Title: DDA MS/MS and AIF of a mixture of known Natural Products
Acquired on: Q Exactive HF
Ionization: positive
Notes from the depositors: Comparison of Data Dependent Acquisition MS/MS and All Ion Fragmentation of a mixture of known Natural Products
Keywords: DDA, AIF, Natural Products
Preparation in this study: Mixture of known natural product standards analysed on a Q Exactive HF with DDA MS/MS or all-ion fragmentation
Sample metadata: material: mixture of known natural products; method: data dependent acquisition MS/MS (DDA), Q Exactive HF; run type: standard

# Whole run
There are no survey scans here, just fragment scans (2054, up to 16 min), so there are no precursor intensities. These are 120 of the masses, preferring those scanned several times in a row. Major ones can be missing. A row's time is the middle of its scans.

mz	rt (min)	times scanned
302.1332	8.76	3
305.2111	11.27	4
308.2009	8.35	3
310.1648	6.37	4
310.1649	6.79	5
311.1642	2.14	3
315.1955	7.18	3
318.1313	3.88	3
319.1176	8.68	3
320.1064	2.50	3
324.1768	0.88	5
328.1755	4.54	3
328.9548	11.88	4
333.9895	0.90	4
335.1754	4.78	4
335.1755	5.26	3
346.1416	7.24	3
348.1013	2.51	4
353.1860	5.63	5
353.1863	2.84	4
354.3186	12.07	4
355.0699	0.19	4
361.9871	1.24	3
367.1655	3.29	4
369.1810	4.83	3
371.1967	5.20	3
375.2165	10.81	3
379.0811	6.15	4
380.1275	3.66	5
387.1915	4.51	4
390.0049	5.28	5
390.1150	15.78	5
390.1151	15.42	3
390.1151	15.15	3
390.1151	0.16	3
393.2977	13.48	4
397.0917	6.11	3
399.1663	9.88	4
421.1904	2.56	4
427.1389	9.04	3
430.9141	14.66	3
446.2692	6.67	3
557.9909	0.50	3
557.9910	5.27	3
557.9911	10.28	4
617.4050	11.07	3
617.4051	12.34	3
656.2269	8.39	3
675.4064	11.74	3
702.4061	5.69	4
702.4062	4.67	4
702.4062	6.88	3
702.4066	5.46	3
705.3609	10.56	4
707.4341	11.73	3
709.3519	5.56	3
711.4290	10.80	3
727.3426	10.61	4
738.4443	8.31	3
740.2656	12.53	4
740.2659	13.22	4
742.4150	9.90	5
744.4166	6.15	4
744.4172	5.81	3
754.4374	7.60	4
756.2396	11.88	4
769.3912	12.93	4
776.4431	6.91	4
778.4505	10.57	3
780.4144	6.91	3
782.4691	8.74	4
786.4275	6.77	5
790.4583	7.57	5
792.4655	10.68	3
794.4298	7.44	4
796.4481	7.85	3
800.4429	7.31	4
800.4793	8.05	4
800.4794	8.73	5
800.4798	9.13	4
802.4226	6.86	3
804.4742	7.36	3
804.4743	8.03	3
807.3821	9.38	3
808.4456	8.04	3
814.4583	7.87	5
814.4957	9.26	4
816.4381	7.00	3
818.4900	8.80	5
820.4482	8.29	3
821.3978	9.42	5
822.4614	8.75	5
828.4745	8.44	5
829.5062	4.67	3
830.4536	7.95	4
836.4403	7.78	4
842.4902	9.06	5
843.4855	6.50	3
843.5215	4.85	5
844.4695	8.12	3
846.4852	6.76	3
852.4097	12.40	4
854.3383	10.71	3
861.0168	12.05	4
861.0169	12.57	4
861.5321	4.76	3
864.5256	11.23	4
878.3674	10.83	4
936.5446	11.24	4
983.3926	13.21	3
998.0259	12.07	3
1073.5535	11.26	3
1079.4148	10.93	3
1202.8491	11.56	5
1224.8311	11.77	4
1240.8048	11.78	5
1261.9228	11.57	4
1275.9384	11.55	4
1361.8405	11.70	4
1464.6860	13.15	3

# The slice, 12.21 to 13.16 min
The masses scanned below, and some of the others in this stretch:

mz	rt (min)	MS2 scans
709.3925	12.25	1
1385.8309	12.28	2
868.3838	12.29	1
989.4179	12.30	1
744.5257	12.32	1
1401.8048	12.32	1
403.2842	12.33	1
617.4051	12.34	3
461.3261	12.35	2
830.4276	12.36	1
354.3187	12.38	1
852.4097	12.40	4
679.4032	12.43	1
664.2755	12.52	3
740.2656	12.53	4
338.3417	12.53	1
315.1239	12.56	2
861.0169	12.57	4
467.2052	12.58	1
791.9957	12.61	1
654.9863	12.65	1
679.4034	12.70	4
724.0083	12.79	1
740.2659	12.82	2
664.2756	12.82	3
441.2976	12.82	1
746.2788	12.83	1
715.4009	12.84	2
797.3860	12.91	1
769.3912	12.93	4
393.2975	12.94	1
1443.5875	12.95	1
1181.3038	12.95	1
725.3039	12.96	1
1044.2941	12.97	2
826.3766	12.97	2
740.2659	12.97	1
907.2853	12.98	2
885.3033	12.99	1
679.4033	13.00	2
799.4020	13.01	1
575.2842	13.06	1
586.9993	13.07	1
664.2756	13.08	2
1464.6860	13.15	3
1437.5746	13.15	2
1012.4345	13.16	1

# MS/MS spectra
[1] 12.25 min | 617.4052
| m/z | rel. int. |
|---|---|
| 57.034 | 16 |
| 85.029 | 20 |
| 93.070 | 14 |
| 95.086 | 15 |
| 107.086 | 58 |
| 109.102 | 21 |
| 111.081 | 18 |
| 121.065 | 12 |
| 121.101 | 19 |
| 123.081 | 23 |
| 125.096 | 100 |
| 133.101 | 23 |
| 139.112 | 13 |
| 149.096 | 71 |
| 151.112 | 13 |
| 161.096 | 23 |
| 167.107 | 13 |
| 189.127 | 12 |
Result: Ion formula probably C36H57O8+. Estimated probability 0.58.

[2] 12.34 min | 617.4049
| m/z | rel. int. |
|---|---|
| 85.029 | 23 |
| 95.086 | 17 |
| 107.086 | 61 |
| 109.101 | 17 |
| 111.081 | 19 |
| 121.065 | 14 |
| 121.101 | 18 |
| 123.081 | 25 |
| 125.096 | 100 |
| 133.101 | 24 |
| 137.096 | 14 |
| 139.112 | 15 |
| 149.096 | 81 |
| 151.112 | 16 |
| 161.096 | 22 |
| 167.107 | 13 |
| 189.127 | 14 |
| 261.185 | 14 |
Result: Assigned ions: 149.096 C10H13O+, 133.101 C10H13+, 125.096 C8H13O+, 123.081 C8H11O+, 107.086 C8H11+, 85.029 C4H5O2+. Ion formula probably C36H57O8+. Estimated probability 0.58.

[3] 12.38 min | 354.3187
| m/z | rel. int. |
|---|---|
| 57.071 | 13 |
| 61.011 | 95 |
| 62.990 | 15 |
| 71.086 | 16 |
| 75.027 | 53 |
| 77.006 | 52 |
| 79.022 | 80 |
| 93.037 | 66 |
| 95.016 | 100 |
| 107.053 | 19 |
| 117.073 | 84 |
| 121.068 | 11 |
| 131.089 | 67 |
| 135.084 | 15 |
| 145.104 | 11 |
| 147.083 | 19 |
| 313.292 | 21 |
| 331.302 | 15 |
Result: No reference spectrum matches. No formula scored well. Fragments with one fitting formula: 71.086 C5H11+.

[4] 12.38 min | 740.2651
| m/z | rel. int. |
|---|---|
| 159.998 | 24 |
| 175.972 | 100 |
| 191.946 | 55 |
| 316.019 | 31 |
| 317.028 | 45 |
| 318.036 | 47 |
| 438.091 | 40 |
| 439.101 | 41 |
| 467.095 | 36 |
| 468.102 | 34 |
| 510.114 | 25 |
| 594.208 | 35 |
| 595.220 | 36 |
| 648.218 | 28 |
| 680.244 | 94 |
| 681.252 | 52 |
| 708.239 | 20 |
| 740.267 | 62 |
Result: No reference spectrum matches. No formula scored well. Mass differences fit CH4O to 708.239, C2H4O2 to 680.244, C6H10O4 to 594.208.

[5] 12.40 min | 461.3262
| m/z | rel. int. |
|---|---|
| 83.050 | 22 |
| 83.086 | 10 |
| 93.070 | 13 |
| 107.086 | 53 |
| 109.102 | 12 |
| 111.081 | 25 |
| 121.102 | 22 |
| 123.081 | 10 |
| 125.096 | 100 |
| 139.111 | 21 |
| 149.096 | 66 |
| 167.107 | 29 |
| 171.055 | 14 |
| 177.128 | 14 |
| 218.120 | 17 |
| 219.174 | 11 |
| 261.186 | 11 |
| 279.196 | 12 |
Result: Assigned product ions: 149.096 C10H13O+, 125.096 C8H13O+. Ion formula probably C28H45O5+. Estimated probability 0.78.

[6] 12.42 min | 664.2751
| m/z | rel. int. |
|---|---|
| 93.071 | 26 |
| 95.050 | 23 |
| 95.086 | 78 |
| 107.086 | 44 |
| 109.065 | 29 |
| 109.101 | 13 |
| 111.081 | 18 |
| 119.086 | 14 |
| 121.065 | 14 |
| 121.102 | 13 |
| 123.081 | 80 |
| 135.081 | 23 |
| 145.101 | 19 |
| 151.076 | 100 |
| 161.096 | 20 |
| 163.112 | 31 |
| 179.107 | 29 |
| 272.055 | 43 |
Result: Fragment formulas: 151.076 C9H11O2+, 123.081 C8H11O+. Ion formula C36H42NO11+; adduct and structure open. Estimated probability 0.93.

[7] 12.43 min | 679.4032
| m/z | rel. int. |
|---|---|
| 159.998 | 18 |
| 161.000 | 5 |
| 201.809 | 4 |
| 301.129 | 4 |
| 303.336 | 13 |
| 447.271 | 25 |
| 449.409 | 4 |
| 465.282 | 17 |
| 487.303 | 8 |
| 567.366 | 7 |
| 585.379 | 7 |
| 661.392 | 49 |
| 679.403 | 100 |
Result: Fragments: 661.392 C35H58NaO10+, 585.379 C35H53O7+, 487.303 C27H44NaO6+, 465.282 C24H42NaO7+. Tentatively Monensin B, COC(C(C)C(=O)O)C(C)C1OC2(CCC(C)(C3CCC(C)(C4OC(C5OC(O)(CO)C(C)CC5C)CC4C)O3)O2)CC(O)C1C or a related isomer (C35H60O11, [M+Na]+). Estimated probability 0.52. Class: Fatty Acyls.
Possible structures for C35H60O11 [M+Na]+ (probability):
Monensin B, COC(C(C)C(=O)O)C(C)C1OC2(CCC(C)(C3CCC(C)(C4OC(C5OC(O)(CO)C(C)CC5C)CC4C)O3)O2)CC(O)C1C 0.40
other 0.60

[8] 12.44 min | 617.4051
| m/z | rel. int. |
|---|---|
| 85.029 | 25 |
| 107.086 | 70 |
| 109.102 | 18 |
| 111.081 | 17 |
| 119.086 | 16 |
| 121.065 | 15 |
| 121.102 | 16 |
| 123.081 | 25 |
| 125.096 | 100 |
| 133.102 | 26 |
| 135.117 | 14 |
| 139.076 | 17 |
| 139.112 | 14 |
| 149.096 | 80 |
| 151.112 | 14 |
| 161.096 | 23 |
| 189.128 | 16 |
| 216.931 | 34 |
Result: Fragments: 149.096 C10H13O+, 125.096 C8H13O+. Ion formula probably C36H57O8+. Estimated probability 0.58.

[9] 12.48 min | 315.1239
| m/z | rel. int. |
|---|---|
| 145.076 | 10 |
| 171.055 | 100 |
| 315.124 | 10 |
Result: Fragment formulas: 171.055 C10H7N2O+, 145.076 C9H9N2+. C19H15N4O+; most likely C19H14N4O as [M+H]+. No structure assigned. Estimated probability 0.89.
Possible structures for C19H14N4O [M+H]+ (probability):
1,3-di(quinolin-6-yl)urea, O=C(Nc1ccc2ncccc2c1)Nc1ccc2ncccc2c1 0.27
1,3-di(quinolin-8-yl)urea, O=C(Nc1cccc2cccnc12)Nc1cccc2cccnc12 0.07
1,3-di(isoquinolin-5-yl)urea, O=C(Nc1cccc2cnccc12)Nc1cccc2cnccc12 0.04
1,3-di(quinolin-5-yl)urea, O=C(Nc1cccc2ncccc12)Nc1cccc2ncccc12 0.03
other 0.59

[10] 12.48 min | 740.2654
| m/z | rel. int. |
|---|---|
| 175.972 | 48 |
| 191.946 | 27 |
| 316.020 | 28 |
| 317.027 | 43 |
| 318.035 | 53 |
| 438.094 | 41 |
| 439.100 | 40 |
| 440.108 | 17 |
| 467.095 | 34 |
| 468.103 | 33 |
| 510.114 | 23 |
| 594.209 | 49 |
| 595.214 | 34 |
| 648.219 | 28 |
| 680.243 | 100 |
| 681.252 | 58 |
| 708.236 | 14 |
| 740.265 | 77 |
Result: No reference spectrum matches. Tentative formulas, best first: C27H52NO18P2+, score 0.15. Mass differences fit C6H10O4 to 594.209.

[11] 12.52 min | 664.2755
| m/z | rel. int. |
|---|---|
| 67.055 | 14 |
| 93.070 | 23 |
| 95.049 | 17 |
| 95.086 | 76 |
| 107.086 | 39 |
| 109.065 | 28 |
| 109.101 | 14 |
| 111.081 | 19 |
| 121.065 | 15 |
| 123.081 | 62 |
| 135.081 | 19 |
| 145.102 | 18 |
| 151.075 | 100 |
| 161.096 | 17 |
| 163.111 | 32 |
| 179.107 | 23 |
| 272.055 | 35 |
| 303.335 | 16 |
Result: Fragments: 272.055 C14H10NO5+, 163.111 C11H15O+, 151.075 C9H11O2+, 123.081 C8H11O+, 107.086 C8H11+, 95.086 C7H11+. Ion formula C36H42NO11+; adduct and structure open. Estimated probability 0.93.

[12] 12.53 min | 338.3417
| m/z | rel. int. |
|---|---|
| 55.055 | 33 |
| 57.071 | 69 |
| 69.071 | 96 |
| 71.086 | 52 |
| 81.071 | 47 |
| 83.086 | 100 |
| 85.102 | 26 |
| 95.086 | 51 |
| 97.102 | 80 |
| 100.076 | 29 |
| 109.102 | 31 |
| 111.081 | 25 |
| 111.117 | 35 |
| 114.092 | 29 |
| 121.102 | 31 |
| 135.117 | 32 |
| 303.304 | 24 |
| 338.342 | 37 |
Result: Assigned ions: 97.102 C7H13+, 83.086 C6H11+, 69.071 C5H9+, 57.071 C4H9+. C22H44NO+; most likely C22H43NO as [M+H]+. No structure assigned. Estimated probability 0.94.

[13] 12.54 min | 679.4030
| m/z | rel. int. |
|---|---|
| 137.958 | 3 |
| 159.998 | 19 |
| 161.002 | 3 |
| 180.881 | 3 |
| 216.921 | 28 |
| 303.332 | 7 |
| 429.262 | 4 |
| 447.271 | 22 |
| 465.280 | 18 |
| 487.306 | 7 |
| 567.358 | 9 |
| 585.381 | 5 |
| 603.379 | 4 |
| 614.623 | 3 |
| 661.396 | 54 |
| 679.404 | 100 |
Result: Ion formula C35H60NaO11+; adduct and structure open. A better scan would help confirm this.

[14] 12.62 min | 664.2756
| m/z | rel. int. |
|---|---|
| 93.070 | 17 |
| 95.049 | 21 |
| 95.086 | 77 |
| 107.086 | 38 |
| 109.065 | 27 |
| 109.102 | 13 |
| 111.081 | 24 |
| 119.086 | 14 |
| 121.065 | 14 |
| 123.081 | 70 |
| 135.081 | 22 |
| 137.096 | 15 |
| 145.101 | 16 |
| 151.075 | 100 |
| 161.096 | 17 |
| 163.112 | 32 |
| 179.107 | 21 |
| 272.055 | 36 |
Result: Assigned product ions: 151.075 C9H11O2+, 123.081 C8H11O+, 95.086 C7H11+. Ion formula C36H42NO11+; adduct and structure open. Estimated probability 0.93.

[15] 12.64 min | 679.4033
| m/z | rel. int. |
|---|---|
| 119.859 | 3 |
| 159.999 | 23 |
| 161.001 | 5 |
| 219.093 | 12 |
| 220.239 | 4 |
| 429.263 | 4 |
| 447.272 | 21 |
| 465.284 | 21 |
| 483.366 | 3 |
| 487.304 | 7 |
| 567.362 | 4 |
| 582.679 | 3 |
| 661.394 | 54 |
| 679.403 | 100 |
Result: Assigned product ions: 661.394 C35H58NaO10+, 487.304 C27H44NaO6+, 483.366 C26H52NaO6+, 447.272 C24H40NaO6+, 429.263 C24H38NaO5+. Tentatively Monensin B, COC(C(C)C(=O)O)C(C)C1OC2(CCC(C)(C3CCC(C)(C4OC(C5OC(O)(CO)C(C)CC5C)CC4C)O3)O2)CC(O)C1C or a related isomer (C35H60O11, [M+Na]+). Estimated probability 0.52.
Possible structures for C35H60O11 [M+Na]+ (probability):
Monensin B, COC(C(C)C(=O)O)C(C)C1OC2(CCC(C)(C3CCC(C)(C4OC(C5OC(O)(CO)C(C)CC5C)CC4C)O3)O2)CC(O)C1C 0.42
other 0.58

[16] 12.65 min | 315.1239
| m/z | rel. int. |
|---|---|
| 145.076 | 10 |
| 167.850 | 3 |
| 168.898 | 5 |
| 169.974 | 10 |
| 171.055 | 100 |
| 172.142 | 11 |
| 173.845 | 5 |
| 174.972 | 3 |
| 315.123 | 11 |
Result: C19H15N4O+; most likely C19H14N4O as [M+H]+. No structure assigned. A better scan would help confirm this. Estimated probability 0.83.
Possible structures for C19H14N4O [M+H]+ (probability):
1,3-di(quinolin-6-yl)urea, O=C(Nc1ccc2ncccc2c1)Nc1ccc2ncccc2c1 0.36
1,3-di(quinolin-8-yl)urea, O=C(Nc1cccc2cccnc12)Nc1cccc2cccnc12 0.06
1,3-di(isoquinolin-5-yl)urea, O=C(Nc1cccc2cnccc12)Nc1cccc2cnccc12 0.03
1,3-di(quinolin-5-yl)urea, O=C(Nc1cccc2ncccc12)Nc1cccc2ncccc12 0.03
other 0.52

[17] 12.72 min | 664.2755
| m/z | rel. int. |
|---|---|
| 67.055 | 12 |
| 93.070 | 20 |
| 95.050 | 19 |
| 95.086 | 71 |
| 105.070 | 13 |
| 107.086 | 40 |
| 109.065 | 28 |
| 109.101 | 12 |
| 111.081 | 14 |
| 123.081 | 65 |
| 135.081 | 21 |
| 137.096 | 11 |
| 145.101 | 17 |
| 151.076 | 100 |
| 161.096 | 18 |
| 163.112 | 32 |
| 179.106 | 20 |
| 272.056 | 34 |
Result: Peaks explained: 151.076 C9H11O2+, 123.081 C8H11O+, 107.086 C8H11+, 95.086 C7H11+. Ion formula C36H42NO11+; adduct and structure open. Estimated probability 0.93.

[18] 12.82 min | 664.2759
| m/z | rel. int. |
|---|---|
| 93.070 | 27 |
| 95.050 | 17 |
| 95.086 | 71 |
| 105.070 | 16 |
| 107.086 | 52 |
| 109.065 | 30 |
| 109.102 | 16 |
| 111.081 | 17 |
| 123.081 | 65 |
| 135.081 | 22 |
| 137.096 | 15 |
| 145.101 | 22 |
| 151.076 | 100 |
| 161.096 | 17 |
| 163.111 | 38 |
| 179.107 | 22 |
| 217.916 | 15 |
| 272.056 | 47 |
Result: Fragment formulas: 272.056 C14H10NO5+, 163.111 C11H15O+, 151.076 C9H11O2+, 123.081 C8H11O+, 107.086 C8H11+, 95.086 C7H11+. Ion formula C36H42NO11+; adduct and structure open. Estimated probability 0.93.

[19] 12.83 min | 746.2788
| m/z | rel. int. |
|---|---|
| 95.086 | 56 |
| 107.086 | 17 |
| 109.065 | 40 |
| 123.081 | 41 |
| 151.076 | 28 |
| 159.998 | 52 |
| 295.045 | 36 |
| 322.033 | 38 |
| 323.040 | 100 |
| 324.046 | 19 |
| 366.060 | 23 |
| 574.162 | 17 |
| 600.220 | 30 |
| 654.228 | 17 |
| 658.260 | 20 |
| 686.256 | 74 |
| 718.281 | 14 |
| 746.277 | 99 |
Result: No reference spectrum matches. No formula scored well. Fragments with one fitting formula: 151.076 C9H11O2+, 123.081 C8H11O+, 109.065 C7H9O+, 107.086 C8H11+, 95.086 C7H11+.

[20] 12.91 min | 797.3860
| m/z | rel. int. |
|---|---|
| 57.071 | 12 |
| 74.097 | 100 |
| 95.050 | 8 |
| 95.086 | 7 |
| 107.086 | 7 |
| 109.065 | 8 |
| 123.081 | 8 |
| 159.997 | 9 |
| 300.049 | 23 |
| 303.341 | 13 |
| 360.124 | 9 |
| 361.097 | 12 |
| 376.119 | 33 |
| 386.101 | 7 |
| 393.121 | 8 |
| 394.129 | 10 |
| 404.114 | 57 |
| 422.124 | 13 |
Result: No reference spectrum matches. No formula scored well. Fragments with one fitting formula: 123.081 C8H11O+, 107.086 C8H11+, 95.086 C7H11+, 95.050 C6H7O+.

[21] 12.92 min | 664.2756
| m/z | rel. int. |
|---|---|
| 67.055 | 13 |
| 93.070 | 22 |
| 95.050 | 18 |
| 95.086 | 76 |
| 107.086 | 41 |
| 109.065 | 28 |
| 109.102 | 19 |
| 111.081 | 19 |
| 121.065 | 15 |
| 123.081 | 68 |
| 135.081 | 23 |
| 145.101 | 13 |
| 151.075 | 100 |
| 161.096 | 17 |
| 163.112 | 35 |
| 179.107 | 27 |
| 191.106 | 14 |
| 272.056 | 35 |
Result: Ion formula C36H42NO11+; adduct and structure open. Estimated probability 0.93.

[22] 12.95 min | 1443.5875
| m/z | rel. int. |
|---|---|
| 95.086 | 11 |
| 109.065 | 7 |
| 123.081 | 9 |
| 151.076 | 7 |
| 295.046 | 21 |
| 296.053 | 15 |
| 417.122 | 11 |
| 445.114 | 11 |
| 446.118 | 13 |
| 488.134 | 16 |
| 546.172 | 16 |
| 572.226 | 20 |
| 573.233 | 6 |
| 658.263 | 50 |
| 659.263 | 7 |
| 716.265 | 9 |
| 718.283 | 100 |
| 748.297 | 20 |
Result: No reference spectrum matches. No formula scored well. Fragments with one fitting formula: 151.076 C9H11O2+, 123.081 C8H11O+, 109.065 C7H9O+, 95.086 C7H11+.

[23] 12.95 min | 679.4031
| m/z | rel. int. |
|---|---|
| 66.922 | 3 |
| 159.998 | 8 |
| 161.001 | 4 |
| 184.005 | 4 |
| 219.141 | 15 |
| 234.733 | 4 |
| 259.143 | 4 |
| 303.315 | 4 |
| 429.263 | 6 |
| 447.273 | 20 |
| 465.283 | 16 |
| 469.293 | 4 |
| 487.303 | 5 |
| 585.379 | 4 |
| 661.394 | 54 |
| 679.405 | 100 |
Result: Fragment formulas: 661.394 C35H58NaO10+, 585.379 C35H53O7+, 487.303 C27H44NaO6+, 469.293 C27H42NaO5+, 465.283 C24H42NaO7+. Tentatively Monensin B, COC(C(C)C(=O)O)C(C)C1OC2(CCC(C)(C3CCC(C)(C4OC(C5OC(O)(CO)C(C)CC5C)CC4C)O3)O2)CC(O)C1C or a related isomer (C35H60O11, [M+Na]+). Estimated probability 0.52.
Possible structures for C35H60O11 [M+Na]+ (probability):
Monensin B, COC(C(C)C(=O)O)C(C)C1OC2(CCC(C)(C3CCC(C)(C4OC(C5OC(O)(CO)C(C)CC5C)CC4C)O3)O2)CC(O)C1C 0.42
other 0.58

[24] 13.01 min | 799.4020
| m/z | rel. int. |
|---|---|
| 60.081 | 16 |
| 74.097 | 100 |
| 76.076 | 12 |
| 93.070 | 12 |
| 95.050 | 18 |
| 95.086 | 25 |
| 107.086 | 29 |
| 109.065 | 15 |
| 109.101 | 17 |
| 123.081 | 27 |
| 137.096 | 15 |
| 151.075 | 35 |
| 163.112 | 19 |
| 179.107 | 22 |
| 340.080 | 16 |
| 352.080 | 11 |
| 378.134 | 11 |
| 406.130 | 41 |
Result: Peaks explained: 406.130 C23H20NO6+, 151.075 C9H11O2+, 74.097 C4H12N+. Ion formula probably C42H59N2O13+. Estimated probability 0.61.

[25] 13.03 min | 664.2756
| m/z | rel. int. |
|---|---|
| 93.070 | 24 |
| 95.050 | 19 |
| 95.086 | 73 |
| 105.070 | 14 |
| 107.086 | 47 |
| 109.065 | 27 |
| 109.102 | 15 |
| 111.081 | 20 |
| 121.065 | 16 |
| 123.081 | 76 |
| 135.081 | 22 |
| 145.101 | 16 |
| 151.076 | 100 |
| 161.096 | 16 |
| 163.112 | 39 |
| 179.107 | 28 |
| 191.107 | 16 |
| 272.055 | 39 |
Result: Assigned product ions: 151.076 C9H11O2+, 123.081 C8H11O+. Ion formula C36H42NO11+; adduct and structure open. Estimated probability 0.93.

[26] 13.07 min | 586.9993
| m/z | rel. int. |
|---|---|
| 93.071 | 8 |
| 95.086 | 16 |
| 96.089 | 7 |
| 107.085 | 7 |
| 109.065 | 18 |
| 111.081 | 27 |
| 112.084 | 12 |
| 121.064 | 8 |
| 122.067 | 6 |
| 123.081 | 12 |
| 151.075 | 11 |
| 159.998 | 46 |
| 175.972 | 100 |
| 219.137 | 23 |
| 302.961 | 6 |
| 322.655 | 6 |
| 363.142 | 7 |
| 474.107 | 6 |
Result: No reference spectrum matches. No formula scored well. Fragments with one fitting formula: 151.075 C9H11O2+, 123.081 C8H11O+, 111.081 C7H11O+, 109.065 C7H9O+, 95.086 C7H11+.

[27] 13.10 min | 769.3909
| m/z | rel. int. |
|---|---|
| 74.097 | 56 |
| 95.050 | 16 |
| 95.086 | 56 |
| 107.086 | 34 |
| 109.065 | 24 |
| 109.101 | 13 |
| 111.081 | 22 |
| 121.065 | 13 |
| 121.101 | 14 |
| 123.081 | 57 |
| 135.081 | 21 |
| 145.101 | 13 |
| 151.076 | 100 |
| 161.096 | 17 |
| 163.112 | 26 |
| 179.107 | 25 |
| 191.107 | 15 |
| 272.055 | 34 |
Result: Fragment formulas: 272.055 C14H10NO5+, 151.076 C9H11O2+, 123.081 C8H11O+, 107.086 C8H11+, 95.086 C7H11+, 74.097 C4H12N+. C41H57N2O12+; most likely C41H56N2O12 as [M+H]+. No structure assigned. Estimated probability 0.86.
Possible structures for C41H56N2O12 [M+H]+ (probability):
CCN(CC)C(=O)COc1cc2c(O)c3c(O)c(C)c4c(c13)C(=O)C(C)(OC=CC(OC)C(C)C(O)C(C)C(O)C(C)C(O)C(C)C=CC=C(C)C(=O)N2)O4 0.29
CCCNCc1c2c(O)c3c(O)c(C)c4c(c3c1O)C(=O)C(C)(OC=CC(OC)C(C)C(OC(C)=O)C(C)C(O)C(C)C(O)C(C)C=CC=C(C)C(=O)N2)O4 0.07
other 0.64

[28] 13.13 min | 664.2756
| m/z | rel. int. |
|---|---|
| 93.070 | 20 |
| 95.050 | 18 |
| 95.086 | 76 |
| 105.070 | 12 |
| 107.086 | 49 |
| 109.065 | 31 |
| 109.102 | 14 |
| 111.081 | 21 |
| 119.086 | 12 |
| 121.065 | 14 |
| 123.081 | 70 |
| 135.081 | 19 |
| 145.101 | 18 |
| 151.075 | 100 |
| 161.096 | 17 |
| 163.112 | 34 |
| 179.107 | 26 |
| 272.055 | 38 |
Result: Fragment formulas: 272.055 C14H10NO5+, 163.112 C11H15O+, 151.075 C9H11O2+, 123.081 C8H11O+, 107.086 C8H11+, 95.086 C7H11+. Ion formula C36H42NO11+; adduct and structure open. Estimated probability 0.93.

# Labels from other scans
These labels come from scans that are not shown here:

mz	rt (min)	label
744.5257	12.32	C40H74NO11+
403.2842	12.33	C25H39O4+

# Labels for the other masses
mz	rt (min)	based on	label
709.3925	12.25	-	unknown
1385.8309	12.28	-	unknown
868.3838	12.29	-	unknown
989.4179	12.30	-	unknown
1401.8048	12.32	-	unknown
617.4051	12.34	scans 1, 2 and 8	tentatively C36H57O8+
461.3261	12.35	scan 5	tentatively C28H45O5+
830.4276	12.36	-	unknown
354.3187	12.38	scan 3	unknown
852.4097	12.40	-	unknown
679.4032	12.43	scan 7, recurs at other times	tentatively Monensin B or an isomer, C35H60O11 [M+Na]+ (perhaps background, or a peak's tail)
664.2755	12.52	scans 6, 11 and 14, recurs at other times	C36H42NO11+ (perhaps background, or a peak's tail)
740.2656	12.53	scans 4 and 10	unknown
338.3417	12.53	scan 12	probably C22H43NO [M+H]+
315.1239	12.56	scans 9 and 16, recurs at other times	probably C19H14N4O [M+H]+ (perhaps background, or a peak's tail)
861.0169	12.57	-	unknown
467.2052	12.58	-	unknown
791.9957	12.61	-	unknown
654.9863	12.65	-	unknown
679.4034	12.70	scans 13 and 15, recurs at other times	tentatively Monensin B or an isomer, C35H60O11 [M+Na]+ (perhaps background, or a peak's tail)
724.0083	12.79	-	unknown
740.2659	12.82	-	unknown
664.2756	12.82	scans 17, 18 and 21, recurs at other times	C36H42NO11+ (perhaps background, or a peak's tail)
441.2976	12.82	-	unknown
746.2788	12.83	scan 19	unknown
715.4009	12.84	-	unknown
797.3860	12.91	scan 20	unknown
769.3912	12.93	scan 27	probably C41H56N2O12 [M+H]+
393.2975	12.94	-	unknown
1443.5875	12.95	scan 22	unknown
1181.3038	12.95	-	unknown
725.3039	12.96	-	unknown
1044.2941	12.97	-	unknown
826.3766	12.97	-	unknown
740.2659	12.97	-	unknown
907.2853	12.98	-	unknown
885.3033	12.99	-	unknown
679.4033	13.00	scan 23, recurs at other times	tentatively Monensin B or an isomer, C35H60O11 [M+Na]+ (perhaps background, or a peak's tail)
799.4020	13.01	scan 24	tentatively C42H59N2O13+
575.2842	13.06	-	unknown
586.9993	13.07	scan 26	unknown
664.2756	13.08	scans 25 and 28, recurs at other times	C36H42NO11+ (perhaps background, or a peak's tail)
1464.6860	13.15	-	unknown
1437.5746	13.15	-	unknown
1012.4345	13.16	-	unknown